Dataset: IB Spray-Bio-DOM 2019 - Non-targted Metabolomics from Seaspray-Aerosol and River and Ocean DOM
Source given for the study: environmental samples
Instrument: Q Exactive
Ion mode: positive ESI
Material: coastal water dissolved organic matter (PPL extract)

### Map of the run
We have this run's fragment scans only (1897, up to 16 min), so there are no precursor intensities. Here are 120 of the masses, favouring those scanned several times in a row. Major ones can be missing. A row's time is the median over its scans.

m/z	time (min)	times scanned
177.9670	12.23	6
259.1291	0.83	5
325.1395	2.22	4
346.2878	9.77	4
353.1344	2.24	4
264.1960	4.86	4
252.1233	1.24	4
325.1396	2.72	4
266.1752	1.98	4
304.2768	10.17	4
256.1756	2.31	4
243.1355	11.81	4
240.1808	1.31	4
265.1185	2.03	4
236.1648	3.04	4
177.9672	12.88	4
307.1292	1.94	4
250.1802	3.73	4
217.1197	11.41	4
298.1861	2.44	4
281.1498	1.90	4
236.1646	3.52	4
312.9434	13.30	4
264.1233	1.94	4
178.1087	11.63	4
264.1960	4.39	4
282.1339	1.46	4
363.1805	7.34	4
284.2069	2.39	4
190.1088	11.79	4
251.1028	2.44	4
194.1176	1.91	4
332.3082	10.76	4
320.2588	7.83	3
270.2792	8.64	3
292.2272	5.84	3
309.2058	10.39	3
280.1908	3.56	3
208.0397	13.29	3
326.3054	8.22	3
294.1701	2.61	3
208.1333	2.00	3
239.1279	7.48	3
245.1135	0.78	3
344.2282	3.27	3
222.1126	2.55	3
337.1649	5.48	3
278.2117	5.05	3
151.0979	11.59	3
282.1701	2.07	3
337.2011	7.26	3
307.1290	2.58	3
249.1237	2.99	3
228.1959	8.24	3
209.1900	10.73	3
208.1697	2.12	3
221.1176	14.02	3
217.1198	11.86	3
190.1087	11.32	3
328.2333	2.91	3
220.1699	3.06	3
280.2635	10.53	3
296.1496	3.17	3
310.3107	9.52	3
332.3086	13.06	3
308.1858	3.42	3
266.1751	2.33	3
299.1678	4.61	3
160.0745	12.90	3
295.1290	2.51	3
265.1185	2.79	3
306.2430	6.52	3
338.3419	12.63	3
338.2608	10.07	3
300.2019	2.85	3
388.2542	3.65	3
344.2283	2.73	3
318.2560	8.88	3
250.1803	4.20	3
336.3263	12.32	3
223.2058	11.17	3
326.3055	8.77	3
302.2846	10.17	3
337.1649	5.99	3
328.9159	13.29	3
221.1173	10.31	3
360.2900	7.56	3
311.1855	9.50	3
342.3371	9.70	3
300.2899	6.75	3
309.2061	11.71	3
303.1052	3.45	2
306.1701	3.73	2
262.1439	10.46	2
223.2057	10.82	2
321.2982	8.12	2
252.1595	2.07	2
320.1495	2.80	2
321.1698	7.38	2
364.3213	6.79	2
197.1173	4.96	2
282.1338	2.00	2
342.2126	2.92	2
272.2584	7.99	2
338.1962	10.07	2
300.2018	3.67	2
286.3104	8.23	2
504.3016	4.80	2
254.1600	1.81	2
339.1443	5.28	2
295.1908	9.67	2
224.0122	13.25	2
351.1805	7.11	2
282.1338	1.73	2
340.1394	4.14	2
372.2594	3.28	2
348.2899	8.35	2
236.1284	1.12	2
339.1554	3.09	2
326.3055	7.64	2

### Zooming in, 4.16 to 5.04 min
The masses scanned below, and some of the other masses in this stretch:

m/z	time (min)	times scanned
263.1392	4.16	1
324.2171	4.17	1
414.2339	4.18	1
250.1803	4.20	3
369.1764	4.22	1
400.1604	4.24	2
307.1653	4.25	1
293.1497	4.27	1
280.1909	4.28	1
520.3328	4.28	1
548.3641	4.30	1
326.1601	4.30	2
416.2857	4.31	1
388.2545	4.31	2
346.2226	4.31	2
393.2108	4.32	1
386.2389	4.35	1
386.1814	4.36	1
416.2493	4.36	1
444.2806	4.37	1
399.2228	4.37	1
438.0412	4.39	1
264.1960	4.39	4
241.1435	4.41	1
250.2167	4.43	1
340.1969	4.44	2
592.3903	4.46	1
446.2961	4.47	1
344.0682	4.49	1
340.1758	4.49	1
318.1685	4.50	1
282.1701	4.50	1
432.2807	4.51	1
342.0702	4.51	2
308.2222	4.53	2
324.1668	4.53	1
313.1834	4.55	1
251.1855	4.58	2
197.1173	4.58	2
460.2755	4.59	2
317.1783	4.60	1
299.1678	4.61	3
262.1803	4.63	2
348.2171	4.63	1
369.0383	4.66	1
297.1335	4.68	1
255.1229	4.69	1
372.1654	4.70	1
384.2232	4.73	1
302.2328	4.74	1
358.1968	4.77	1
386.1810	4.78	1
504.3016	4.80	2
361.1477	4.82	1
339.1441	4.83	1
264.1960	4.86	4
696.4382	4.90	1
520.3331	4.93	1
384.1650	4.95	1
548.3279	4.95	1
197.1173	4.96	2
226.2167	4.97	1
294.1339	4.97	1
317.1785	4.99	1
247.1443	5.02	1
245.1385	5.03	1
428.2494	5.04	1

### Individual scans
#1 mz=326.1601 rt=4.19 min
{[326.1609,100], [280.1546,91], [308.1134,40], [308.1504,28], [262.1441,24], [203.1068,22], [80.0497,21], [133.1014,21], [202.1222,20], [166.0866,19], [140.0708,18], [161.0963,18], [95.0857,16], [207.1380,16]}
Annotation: Likely formula C16H23NO6 ([M+H]+, ion C16H24NO6+). Confidence 0.95.
Peak formulas, by exact mass:
- 80.0497 C5H6N+
- 95.0857 C7H11+
- 133.1014 C10H13+
- 140.0708 C7H10NO2+
- 161.0963 C11H13O+
- 166.0866 C9H12NO2+
- 202.1222 C13H16NO+
- 203.1068 C13H15O2+
- 207.1380 C13H19O2+
- 262.1441 C15H20NO3+ loss of CH2O2 + H2O
- 280.1546 C15H22NO4+ loss of CH2O2
- 308.1504 C16H22NO5+ loss of H2O
- 326.1609 C16H24NO6+ precursor
Candidates for C16H23NO6 [M+H]+, with the chance of each:
- COC(=O)CC1C(C(C)=CC=CC(C)C(=O)O)CNC1C(=O)O (in silico), p=0.09
- CC(=CC=CC(C)(C)C(=O)O)C1CNC(C(=O)O)C1CC(=O)O, p=0.06
- COC(=O)C(C)C=CC=C(C)C1CNC(C(=O)O)C1CC(=O)O (in silico), p=0.03
- something else, p=0.82

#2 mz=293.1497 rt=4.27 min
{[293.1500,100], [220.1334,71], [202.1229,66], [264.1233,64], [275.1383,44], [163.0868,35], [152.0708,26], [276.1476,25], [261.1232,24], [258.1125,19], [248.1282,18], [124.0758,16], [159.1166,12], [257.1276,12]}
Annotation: Likely formula C15H20N2O4 ([M+H]+, ion C15H21N2O4+). Confidence 0.88.
Peak formulas, by exact mass:
- 124.0758 C7H10NO+
- 152.0708 C8H10NO2+
- 159.1166 C12H15+
- 163.0868 C9H11N2O+
- 202.1229 C13H16NO+ loss of C2H5NO3
- 220.1334 C13H18NO2+ loss of C2H3NO2
- 248.1282 C14H18NO3+ loss of CH3NO
- 258.1125 C15H16NO3+ loss of H2O + NH3
- 261.1232 C14H17N2O3+ loss of CH4O
- 264.1233 C14H18NO4+ loss of CH3N
- 275.1383 C15H19N2O3+ loss of H2O
- 276.1476 C15H20N2O3+•
- 293.1500 C15H21N2O4+ precursor

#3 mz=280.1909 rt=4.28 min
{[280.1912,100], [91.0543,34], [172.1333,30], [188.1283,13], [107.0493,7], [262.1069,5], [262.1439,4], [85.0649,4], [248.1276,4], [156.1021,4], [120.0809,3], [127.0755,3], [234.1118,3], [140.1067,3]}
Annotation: Likely formula C16H25NO3 ([M+H]+, ion C16H26NO3+). Confidence 0.91.
Peak formulas, by exact mass:
- 85.0649 C5H9O+
- 91.0543 C7H7+
- 107.0493 C7H7O+
- 120.0809 C8H10N+
- 127.0755 C7H11O2+
- 140.1067 C8H14NO+
- 156.1021 C8H14NO2+
- 172.1333 C9H18NO2+
- 188.1283 C9H18NO3+ loss of C7H8
- 280.1912 C16H26NO3+ precursor

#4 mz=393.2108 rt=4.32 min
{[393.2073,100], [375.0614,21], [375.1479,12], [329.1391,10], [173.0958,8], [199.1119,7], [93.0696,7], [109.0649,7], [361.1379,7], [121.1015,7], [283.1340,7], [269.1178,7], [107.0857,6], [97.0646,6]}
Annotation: Low-mass fragments fit 173.0958 C12H13O+, 121.1015 C9H13+, 109.0649 C7H9O+, 107.0857 C8H11+, 97.0646 C6H9O+, 93.0696 C7H9+.

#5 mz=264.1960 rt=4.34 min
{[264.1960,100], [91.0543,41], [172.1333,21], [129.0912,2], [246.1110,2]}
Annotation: Likely formula C16H26NO2 ([M]+, ion C16H26NO2+). Confidence 0.93.
Peak formulas, by exact mass:
- 91.0543 C7H7+
- 129.0912 C7H13O2+
- 172.1333 C9H18NO2+ loss of C7H8
- 264.1960 C16H26NO2+ precursor
Candidates, with the chance of each:
- COC(=O)CCCCC[N+](C)(C)Cc1ccccc1 as [M]+ (in silico), p=0.21
- methyl 6-[benzyl(ethyl)amino]hexanoate, CCN(CCCCCC(=O)OC)Cc1ccccc1 as [M+H]+, p=0.09
- something else, p=0.70

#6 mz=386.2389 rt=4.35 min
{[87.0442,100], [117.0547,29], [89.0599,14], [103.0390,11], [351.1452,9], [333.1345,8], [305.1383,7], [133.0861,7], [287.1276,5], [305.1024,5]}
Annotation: Likely formula C16H32O9 ([M+NH4]+, ion C16H36NO9+). Confidence 0.94.
Peak formulas, by exact mass:
- 87.0442 C4H7O2+
- 89.0599 C4H9O2+
- 103.0390 C4H7O3+
- 117.0547 C5H9O3+
- 133.0861 C6H13O3+

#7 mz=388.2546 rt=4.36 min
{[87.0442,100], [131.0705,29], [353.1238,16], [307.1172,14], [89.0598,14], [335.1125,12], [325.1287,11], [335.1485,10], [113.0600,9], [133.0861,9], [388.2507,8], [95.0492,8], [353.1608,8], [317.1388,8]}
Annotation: [M+NH4]+ of C16H34O9; probably Octaethylene glycol, OCCOCCOCCOCCOCCOCCOCCOCCO or a near isomer. Confidence 0.76.
Peak formulas, by exact mass:
- 87.0442 C4H7O2+
- 89.0598 C4H9O2+
- 95.0492 C6H7O+
- 113.0600 C6H9O2+
- 131.0705 C6H11O3+
- 133.0861 C6H13O3+
- 388.2507 C16H38NO9+ precursor
Candidates for C16H34O9 [M+NH4]+, with the chance of each:
- Octaethylene glycol, OCCOCCOCCOCCOCCOCCOCCOCCO, p=0.48
- something else, p=0.52

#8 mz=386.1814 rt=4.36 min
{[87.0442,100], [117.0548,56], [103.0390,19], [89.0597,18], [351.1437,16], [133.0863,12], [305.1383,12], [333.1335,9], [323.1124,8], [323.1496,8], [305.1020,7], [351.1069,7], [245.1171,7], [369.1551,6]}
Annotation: Likely formula C18H24O8 ([M+NH4]+, ion C18H28NO8+). Confidence 0.94.
Peak formulas, by exact mass:
- 87.0442 C4H7O2+
- 89.0597 C4H9O2+
- 103.0390 C4H7O3+
- 117.0548 C5H9O3+
- 133.0863 C6H13O3+
- 245.1171 C15H17O3+
- 305.1020 C16H17O6+
- 305.1383 C17H21O5+
- 323.1124 C16H19O7+
- 323.1496 C17H23O6+ loss of CH5NO2
- 333.1335 C18H21O6+ loss of 2 H2O + NH3
- 351.1437 C18H23O7+ loss of H2O + NH3
- 369.1551 C18H25O8+ loss of NH3

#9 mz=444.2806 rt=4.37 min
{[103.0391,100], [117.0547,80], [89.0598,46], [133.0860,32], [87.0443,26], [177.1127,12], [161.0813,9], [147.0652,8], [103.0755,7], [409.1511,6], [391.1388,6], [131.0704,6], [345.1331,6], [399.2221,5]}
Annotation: Likely formula C19H38O10 ([M+NH4]+, ion C19H42NO10+). Confidence 0.92.
Peak formulas, by exact mass:
- 87.0443 C4H7O2+
- 89.0598 C4H9O2+
- 103.0391 C4H7O3+
- 103.0755 C5H11O2+
- 117.0547 C5H9O3+
- 131.0704 C6H11O3+
- 133.0860 C6H13O3+
- 147.0652 C6H11O4+
- 161.0813 C7H13O4+
- 177.1127 C8H17O4+
- 399.2221 C17H35O10+ loss of C2H7N

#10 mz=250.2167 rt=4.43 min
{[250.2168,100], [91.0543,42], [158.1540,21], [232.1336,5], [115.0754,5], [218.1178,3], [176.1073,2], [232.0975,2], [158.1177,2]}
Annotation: Likely formula C16H27NO ([M+H]+, ion C16H28NO+). Confidence 0.90.
Peak formulas, by exact mass:
- 91.0543 C7H7+
- 158.1540 C9H20NO+ loss of C7H8
- 250.2168 C16H28NO+ precursor

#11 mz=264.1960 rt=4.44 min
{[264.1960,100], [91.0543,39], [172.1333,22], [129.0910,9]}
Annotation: Ion formula C16H26NO2+; adduct and structure open. Confidence 1.00.
Peak formulas, by exact mass:
- 91.0543 C7H7+
- 129.0910 C7H13O2+
- 172.1333 C9H18NO2+ loss of C7H8
- 264.1960 C16H26NO2+ precursor

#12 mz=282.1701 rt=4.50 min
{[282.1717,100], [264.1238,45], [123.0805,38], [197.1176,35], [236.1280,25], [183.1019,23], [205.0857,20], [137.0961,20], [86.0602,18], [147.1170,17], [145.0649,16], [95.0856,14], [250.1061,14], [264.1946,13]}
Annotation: Ion formula C15H24NO4+; adduct and structure open. Confidence 0.99.
Peak formulas, by exact mass:
- 86.0602 C4H8NO+
- 95.0856 C7H11+
- 123.0805 C8H11O+
- 137.0961 C9H13O+
- 145.0649 C10H9O+
- 147.1170 C11H15+
- 183.1019 C10H15O3+ loss of C5H9NO
- 197.1176 C11H17O3+ loss of C4H7NO
- 205.0857 C12H13O3+
- 236.1280 C13H18NO3+ loss of C2H6O
- 282.1717 C15H24NO4+ precursor

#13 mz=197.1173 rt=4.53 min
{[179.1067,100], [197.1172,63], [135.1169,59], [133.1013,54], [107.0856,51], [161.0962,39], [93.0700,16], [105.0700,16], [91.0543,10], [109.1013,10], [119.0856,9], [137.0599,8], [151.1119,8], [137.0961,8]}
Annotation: Loliolide, C11H16O3, [M+H]+, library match (level 2). SMILES CC1(C)CC(O)CC2(C)OC(=O)C=C12 No standard was run, so an isomer is possible.
Peak formulas, by exact mass:
- 91.0543 C7H7+
- 93.0700 C7H9+
- 105.0700 C8H9+ loss of C3H8O3
- 107.0856 C8H11+ loss of C3H6O3
- 109.1013 C8H13+ loss of C3H4O3
- 119.0856 C9H11+ loss of C2H6O3
- 133.1013 C10H13+ loss of CH2O2 + H2O
- 135.1169 C10H15+ loss of CH2O3
- 137.0599 C8H9O2+ loss of C3H8O
- 137.0961 C9H13O+ loss of C2H4O2
- 151.1119 C10H15O+ loss of CH2O2
- 161.0962 C11H13O+ loss of 2 H2O
- 179.1067 C11H15O2+ loss of H2O
- 197.1172 C11H17O3+ precursor

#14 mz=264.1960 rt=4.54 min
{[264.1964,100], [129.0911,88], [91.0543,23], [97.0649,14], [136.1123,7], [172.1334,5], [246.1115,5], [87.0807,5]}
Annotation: Ion formula C16H26NO2+; adduct and structure open. Confidence 0.97.
Peak formulas, by exact mass:
- 87.0807 C5H11O+
- 91.0543 C7H7+
- 97.0649 C6H9O+
- 129.0911 C7H13O2+
- 136.1123 C9H14N+
- 172.1334 C9H18NO2+ loss of C7H8
- 264.1964 C16H26NO2+ precursor

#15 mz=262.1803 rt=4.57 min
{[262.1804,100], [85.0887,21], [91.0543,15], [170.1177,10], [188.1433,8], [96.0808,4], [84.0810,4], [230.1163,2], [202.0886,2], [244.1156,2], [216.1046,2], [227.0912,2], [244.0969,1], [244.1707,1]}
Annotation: Ion formula C16H24NO2+; adduct and structure open. Confidence 1.00.
Peak formulas, by exact mass:
- 84.0810 C5H10N+
- 91.0543 C7H7+
- 96.0808 C6H10N+
- 170.1177 C9H16NO2+ loss of C7H8
- 188.1433 C13H18N+ loss of C3H6O2
- 244.1707 C16H22NO+ loss of H2O
- 262.1804 C16H24NO2+ precursor

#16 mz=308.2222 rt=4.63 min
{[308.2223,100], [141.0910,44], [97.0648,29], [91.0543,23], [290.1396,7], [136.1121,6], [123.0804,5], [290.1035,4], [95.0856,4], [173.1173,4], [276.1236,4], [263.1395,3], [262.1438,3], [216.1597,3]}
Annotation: Ion formula C18H30NO3+; adduct and structure open. Confidence 0.99.
Peak formulas, by exact mass:
- 91.0543 C7H7+
- 95.0856 C7H11+
- 97.0648 C6H9O+
- 123.0804 C8H11O+
- 136.1121 C9H14N+
- 141.0910 C8H13O2+
- 173.1173 C9H17O3+
- 216.1597 C11H22NO3+ loss of C7H8
- 308.2223 C18H30NO3+ precursor

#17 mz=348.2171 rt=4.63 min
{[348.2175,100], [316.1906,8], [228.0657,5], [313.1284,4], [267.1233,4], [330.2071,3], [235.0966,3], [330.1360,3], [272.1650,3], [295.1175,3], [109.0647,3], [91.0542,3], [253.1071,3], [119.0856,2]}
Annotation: Ion formula C20H30NO4+; adduct and structure open. Confidence 0.91.
Peak formulas, by exact mass:
- 91.0542 C7H7+
- 109.0647 C7H9O+
- 119.0856 C9H11+
- 235.0966 C13H15O4+
- 272.1650 C17H22NO2+ loss of C3H8O2
- 316.1906 C19H26NO3+ loss of CH4O
- 330.2071 C20H28NO3+ loss of H2O
- 348.2175 C20H30NO4+ precursor

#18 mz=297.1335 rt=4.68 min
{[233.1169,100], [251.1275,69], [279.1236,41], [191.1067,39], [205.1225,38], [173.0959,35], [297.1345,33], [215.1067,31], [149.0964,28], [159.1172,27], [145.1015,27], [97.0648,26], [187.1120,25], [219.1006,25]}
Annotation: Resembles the [M+H-H2O]+ spectrum of artemisinin (CC1CCC2C(C)C(=O)OC3OC4(C)CCC1C32OO4, m/z 265.1434); the precursor differs by +O2. Ion formula C15H21O6+. The link is tentative.
Peak formulas, by exact mass:
- 97.0648 C6H9O+
- 145.1015 C11H13+
- 149.0964 C10H13O+
- 159.1172 C12H15+
- 173.0959 C12H13O+
- 187.1120 C13H15O+
- 191.1067 C12H15O2+
- 205.1225 C13H17O2+ loss of C2H4O4
- 215.1067 C14H15O2+
- 233.1169 C14H17O3+ loss of CH2O2 + H2O
- 251.1275 C14H19O4+ loss of CH2O2
- 279.1236 C15H19O5+ loss of H2O
- 297.1345 C15H21O6+ precursor

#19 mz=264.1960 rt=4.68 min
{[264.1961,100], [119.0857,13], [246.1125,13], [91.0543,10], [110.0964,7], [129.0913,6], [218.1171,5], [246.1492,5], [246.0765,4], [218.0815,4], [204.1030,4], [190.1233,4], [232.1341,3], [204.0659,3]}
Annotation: Ion formula C16H26NO2+; adduct and structure open. Confidence 0.91.
Peak formulas, by exact mass:
- 91.0543 C7H7+
- 110.0964 C7H12N+
- 119.0857 C9H11+
- 129.0913 C7H13O2+
- 190.1233 C12H16NO+ loss of C4H10O
- 264.1961 C16H26NO2+ precursor

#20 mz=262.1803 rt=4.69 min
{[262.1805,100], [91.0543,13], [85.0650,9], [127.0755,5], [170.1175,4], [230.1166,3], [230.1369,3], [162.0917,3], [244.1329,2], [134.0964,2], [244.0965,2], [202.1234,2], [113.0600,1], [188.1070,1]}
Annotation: Ion formula C16H24NO2+; adduct and structure open. Confidence 0.97.
Peak formulas, by exact mass:
- 85.0650 C5H9O+
- 91.0543 C7H7+
- 113.0600 C6H9O2+
- 127.0755 C7H11O2+
- 134.0964 C9H12N+
- 162.0917 C10H12NO+
- 170.1175 C9H16NO2+ loss of C7H8
- 188.1070 C12H14NO+ loss of C4H10O
- 202.1234 C13H16NO+ loss of C3H8O
- 262.1805 C16H24NO2+ precursor

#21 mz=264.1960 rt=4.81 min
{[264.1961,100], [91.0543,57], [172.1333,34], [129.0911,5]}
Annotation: Likely formula C16H26NO2 ([M]+, ion C16H26NO2+). Confidence 0.93.
Peak formulas, by exact mass:
- 91.0543 C7H7+
- 129.0911 C7H13O2+
- 172.1333 C9H18NO2+ loss of C7H8
- 264.1961 C16H26NO2+ precursor
Candidates, with the chance of each:
- COC(=O)CCCCC[N+](C)(C)Cc1ccccc1 as [M]+ (in silico), p=0.21
- methyl 6-[benzyl(ethyl)amino]hexanoate, CCN(CCCCCC(=O)OC)Cc1ccccc1 as [M+H]+, p=0.09
- something else, p=0.70

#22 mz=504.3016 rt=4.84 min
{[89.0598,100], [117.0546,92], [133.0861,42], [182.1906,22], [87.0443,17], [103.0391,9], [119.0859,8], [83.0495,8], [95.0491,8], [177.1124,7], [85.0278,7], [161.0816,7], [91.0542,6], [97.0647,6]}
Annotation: Ion formula C21H46NO12+; adduct and structure open. Confidence 1.00. Likely class: Carboxylic acids and derivatives.
Peak formulas, by exact mass:
- 83.0495 C5H7O+
- 85.0278 C4H5O2+
- 87.0443 C4H7O2+
- 89.0598 C4H9O2+
- 91.0542 C7H7+
- 95.0491 C6H7O+
- 97.0647 C6H9O+
- 103.0391 C4H7O3+
- 117.0546 C5H9O3+
- 119.0859 C9H11+
- 133.0861 C6H13O3+
- 161.0816 C7H13O4+
- 177.1124 C8H17O4+
- 182.1906 C12H24N+

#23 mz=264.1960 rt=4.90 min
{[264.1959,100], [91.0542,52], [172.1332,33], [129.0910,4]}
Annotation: Ion formula C16H26NO2+; adduct and structure open. Confidence 1.00.
Peak formulas, by exact mass:
- 91.0542 C7H7+
- 129.0910 C7H13O2+
- 172.1332 C9H18NO2+ loss of C7H8
- 264.1959 C16H26NO2+ precursor

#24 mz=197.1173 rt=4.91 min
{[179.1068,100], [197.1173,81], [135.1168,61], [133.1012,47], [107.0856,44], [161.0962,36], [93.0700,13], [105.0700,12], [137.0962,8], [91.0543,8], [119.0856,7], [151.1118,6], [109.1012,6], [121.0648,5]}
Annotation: Putatively Loliolide (C11H16O3, [M+H]+): O=C1C=C2C(C)(C)CC(O)CC2(C)O1 Stereochemistry is not determined.
Peak formulas, by exact mass:
- 91.0543 C7H7+
- 93.0700 C7H9+
- 105.0700 C8H9+ loss of C3H8O3
- 107.0856 C8H11+ loss of C3H6O3
- 109.1012 C8H13+ loss of C3H4O3
- 119.0856 C9H11+ loss of C2H6O3
- 121.0648 C8H9O+ loss of C3H8O2
- 133.1012 C10H13+ loss of CH2O2 + H2O
- 135.1168 C10H15+ loss of CH2O3
- 137.0962 C9H13O+ loss of C2H4O2
- 151.1118 C10H15O+ loss of CH2O2
- 161.0962 C11H13O+ loss of 2 H2O
- 179.1068 C11H15O2+ loss of H2O
- 197.1173 C11H17O3+ precursor

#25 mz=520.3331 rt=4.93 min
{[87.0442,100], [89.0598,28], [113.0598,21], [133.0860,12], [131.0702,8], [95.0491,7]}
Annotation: Likely undecaethylene glycol, OCCOCCOCCOCCOCCOCCOCCOCCOCCOCCOCCO (C22H46O12, [M+NH4]+). Confidence 0.71.
Peak formulas, by exact mass:
- 87.0442 C4H7O2+
- 89.0598 C4H9O2+ from *CCOCCO
- 95.0491 C6H7O+
- 113.0598 C6H9O2+
- 131.0702 C6H11O3+
- 133.0860 C6H13O3+ from *CCOCCOCCO
Candidates for C22H46O12 [M+NH4]+, with the chance of each:
- undecaethylene glycol, OCCOCCOCCOCCOCCOCCOCCOCCOCCOCCOCCO, p=0.71
- something else, p=0.29

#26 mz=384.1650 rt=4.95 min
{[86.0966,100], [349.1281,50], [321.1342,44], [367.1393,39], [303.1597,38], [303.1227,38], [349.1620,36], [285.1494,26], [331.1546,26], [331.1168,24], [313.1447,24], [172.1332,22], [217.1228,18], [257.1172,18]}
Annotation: Ion formula probably C18H26NO8+. A better scan would help confirm this. Confidence 0.90.
Peak formulas, by exact mass:
- 172.1332 C9H18NO2+
- 217.1228 C14H17O2+
- 257.1172 C16H17O3+
- 303.1227 C17H19O5+
- 321.1342 C17H21O6+ loss of CH5NO2
- 349.1281 C18H21O7+ loss of H2O + NH3
- 367.1393 C18H23O8+ loss of NH3

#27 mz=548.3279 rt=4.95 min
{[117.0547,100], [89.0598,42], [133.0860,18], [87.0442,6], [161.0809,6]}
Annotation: Likely COC(=O)COCCOCCOCCOCCOCCOCCOCCOCCOCCOCCO (C23H46O13, [M+NH4]+). Confidence 0.73.
Peak formulas, by exact mass:
- 87.0442 C4H7O2+
- 89.0598 C4H9O2+ from *CCOCCO
- 117.0547 C5H9O3+
- 133.0860 C6H13O3+ from *CCOCCOCCO
- 161.0809 C7H13O4+
Candidates for C23H46O13 [M+NH4]+, with the chance of each:
- COC(=O)COCCOCCOCCOCCOCCOCCOCCOCCOCCOCCO, p=0.73
- O=C(O)CCOCCOCCOCCOCCOCCOCCOCCOCCOCCOCCO, p=0.04
- something else, p=0.23

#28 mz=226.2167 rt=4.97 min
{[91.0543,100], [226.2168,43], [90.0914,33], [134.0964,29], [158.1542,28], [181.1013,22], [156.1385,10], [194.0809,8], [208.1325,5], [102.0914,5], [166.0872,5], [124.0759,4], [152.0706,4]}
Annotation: Ion formula probably C14H28NO+. This spectrum alone may not be enough to confirm it. Confidence 0.77.
Peak formulas, by exact mass:
- 90.0914 C4H12NO+
- 91.0543 C7H7+
- 102.0914 C5H12NO+
- 156.1385 C9H18NO+ loss of C5H10
- 158.1542 C9H20NO+ loss of C5H8
- 226.2168 C14H28NO+ precursor

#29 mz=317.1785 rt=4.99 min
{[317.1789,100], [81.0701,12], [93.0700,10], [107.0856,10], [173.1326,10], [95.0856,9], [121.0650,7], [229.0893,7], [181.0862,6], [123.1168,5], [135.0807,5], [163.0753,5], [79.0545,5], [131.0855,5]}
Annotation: Low-mass fragments fit 173.1326 C13H17+, 131.0855 C10H11+, 123.1168 C9H15+, 107.0856 C8H11+, 95.0856 C7H11+, 93.0700 C7H9+, 81.0701 C6H9+, 79.0545 C6H7+. Candidate ion formulas, none certain: C16H29O4S+ 0.48.

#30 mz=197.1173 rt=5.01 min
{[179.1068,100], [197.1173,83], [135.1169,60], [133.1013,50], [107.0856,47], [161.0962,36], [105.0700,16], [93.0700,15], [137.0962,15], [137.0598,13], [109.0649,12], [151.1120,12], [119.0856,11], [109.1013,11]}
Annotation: Putatively Loliolide (C11H16O3, [M+H]+): CC1(C)CC(O)CC2(C)OC(=O)C=C12 Stereochemistry is not determined.
Peak formulas, by exact mass:
- 93.0700 C7H9+
- 105.0700 C8H9+ loss of C3H8O3
- 107.0856 C8H11+ loss of C3H6O3
- 109.0649 C7H9O+ loss of C4H8O2
- 109.1013 C8H13+ loss of C3H4O3
- 119.0856 C9H11+ loss of C2H6O3
- 133.1013 C10H13+ loss of CH2O2 + H2O
- 135.1169 C10H15+ loss of CH2O3
- 137.0598 C8H9O2+ loss of C3H8O
- 137.0962 C9H13O+ loss of C2H4O2
- 151.1120 C10H15O+ loss of CH2O2
- 161.0962 C11H13O+ loss of 2 H2O
- 179.1068 C11H15O2+ loss of H2O
- 197.1173 C11H17O3+ precursor

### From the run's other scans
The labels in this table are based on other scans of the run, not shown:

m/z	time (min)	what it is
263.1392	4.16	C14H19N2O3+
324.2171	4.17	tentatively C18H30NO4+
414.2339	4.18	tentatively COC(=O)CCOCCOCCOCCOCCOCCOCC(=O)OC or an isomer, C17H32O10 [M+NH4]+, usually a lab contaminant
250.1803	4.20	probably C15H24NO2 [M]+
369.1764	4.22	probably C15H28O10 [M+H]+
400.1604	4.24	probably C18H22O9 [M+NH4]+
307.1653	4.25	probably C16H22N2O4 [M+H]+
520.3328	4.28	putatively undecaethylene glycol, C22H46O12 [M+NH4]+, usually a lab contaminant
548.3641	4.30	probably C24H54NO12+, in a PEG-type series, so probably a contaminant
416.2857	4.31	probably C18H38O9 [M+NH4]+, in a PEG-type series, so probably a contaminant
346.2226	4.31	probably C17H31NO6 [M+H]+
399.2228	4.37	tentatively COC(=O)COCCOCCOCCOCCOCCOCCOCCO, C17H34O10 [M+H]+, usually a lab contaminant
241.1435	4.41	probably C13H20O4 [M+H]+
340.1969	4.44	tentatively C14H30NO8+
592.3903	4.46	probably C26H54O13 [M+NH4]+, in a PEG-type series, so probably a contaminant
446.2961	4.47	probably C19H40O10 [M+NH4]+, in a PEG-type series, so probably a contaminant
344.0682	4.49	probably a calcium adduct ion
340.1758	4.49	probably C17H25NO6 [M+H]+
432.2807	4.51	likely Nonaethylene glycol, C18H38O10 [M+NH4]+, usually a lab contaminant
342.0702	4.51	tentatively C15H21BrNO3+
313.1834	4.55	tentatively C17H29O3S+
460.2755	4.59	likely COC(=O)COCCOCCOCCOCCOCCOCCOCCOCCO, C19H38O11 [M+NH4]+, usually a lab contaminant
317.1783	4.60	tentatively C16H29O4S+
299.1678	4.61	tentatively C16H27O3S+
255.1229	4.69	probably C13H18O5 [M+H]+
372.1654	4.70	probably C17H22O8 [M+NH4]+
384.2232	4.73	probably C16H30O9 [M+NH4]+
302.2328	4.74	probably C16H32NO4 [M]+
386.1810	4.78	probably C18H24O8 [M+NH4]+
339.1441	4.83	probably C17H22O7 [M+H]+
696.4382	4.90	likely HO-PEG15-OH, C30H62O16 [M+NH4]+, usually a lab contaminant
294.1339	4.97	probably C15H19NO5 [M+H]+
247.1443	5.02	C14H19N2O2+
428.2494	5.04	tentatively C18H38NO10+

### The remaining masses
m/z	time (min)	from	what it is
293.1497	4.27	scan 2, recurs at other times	probably C15H20N2O4 [M+H]+ (perhaps background, or a peak's tail)
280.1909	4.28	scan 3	probably C16H25NO3 [M+H]+
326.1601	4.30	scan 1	probably C16H23NO6 [M+H]+
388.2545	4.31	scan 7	likely Octaethylene glycol or an isomer, C16H34O9 [M+NH4]+, usually a lab contaminant
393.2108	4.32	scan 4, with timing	probably [M+Na]+ of the molecule that gives 388.2545 (likely Octaethylene glycol or an isomer), usually a lab contaminant
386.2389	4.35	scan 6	probably C16H32O9 [M+NH4]+
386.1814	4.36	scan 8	probably C18H24O8 [M+NH4]+
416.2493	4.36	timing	probably [M+NH4]+ of the molecule that gives 399.2228 (tentatively COC(=O)COCCOCCOCCOCCOCCOCCOCCO), usually a lab contaminant
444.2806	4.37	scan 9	probably C19H38O10 [M+NH4]+, in a PEG-type series, so probably a contaminant
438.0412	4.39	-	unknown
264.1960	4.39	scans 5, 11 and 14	probably C16H26NO2 [M]+
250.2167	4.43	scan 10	probably C16H27NO [M+H]+
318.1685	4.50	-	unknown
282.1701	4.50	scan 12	C15H24NO4+
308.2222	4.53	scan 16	C18H30NO3+
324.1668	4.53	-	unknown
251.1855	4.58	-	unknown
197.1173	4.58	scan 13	putatively Loliolide, C11H16O3 [M+H]+
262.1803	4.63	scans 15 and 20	C16H24NO2+
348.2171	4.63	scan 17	C20H30NO4+
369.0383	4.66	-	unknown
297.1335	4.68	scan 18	C15H21O6+
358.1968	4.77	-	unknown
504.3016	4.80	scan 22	C21H46NO12+, in a PEG-type series, so probably a contaminant
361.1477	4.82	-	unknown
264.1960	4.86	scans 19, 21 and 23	probably C16H26NO2 [M]+
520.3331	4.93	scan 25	likely undecaethylene glycol, C22H46O12 [M+NH4]+, usually a lab contaminant
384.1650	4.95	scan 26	tentatively C18H26NO8+
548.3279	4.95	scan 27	likely COC(=O)COCCOCCOCCOCCOCCOCCOCCOCCOCCOCCO, C23H46O13 [M+NH4]+, usually a lab contaminant
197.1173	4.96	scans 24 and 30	putatively Loliolide, C11H16O3 [M+H]+
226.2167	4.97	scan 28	tentatively C14H28NO+
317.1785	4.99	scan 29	unknown
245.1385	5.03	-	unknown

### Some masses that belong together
- At 4.31 min, 2 masses probably come from one molecule, likely Octaethylene glycol or an isomer (C16H34O9), usually a lab contaminant: 388.2545 [M+NH4]+ and 393.2108 [M+Na]+.
- At 4.37 min, 2 masses probably come from one molecule, tentatively COC(=O)COCCOCCOCCOCCOCCOCCOCCO (C17H34O10), usually a lab contaminant: 399.2228 [M+H]+ and 416.2493 [M+NH4]+.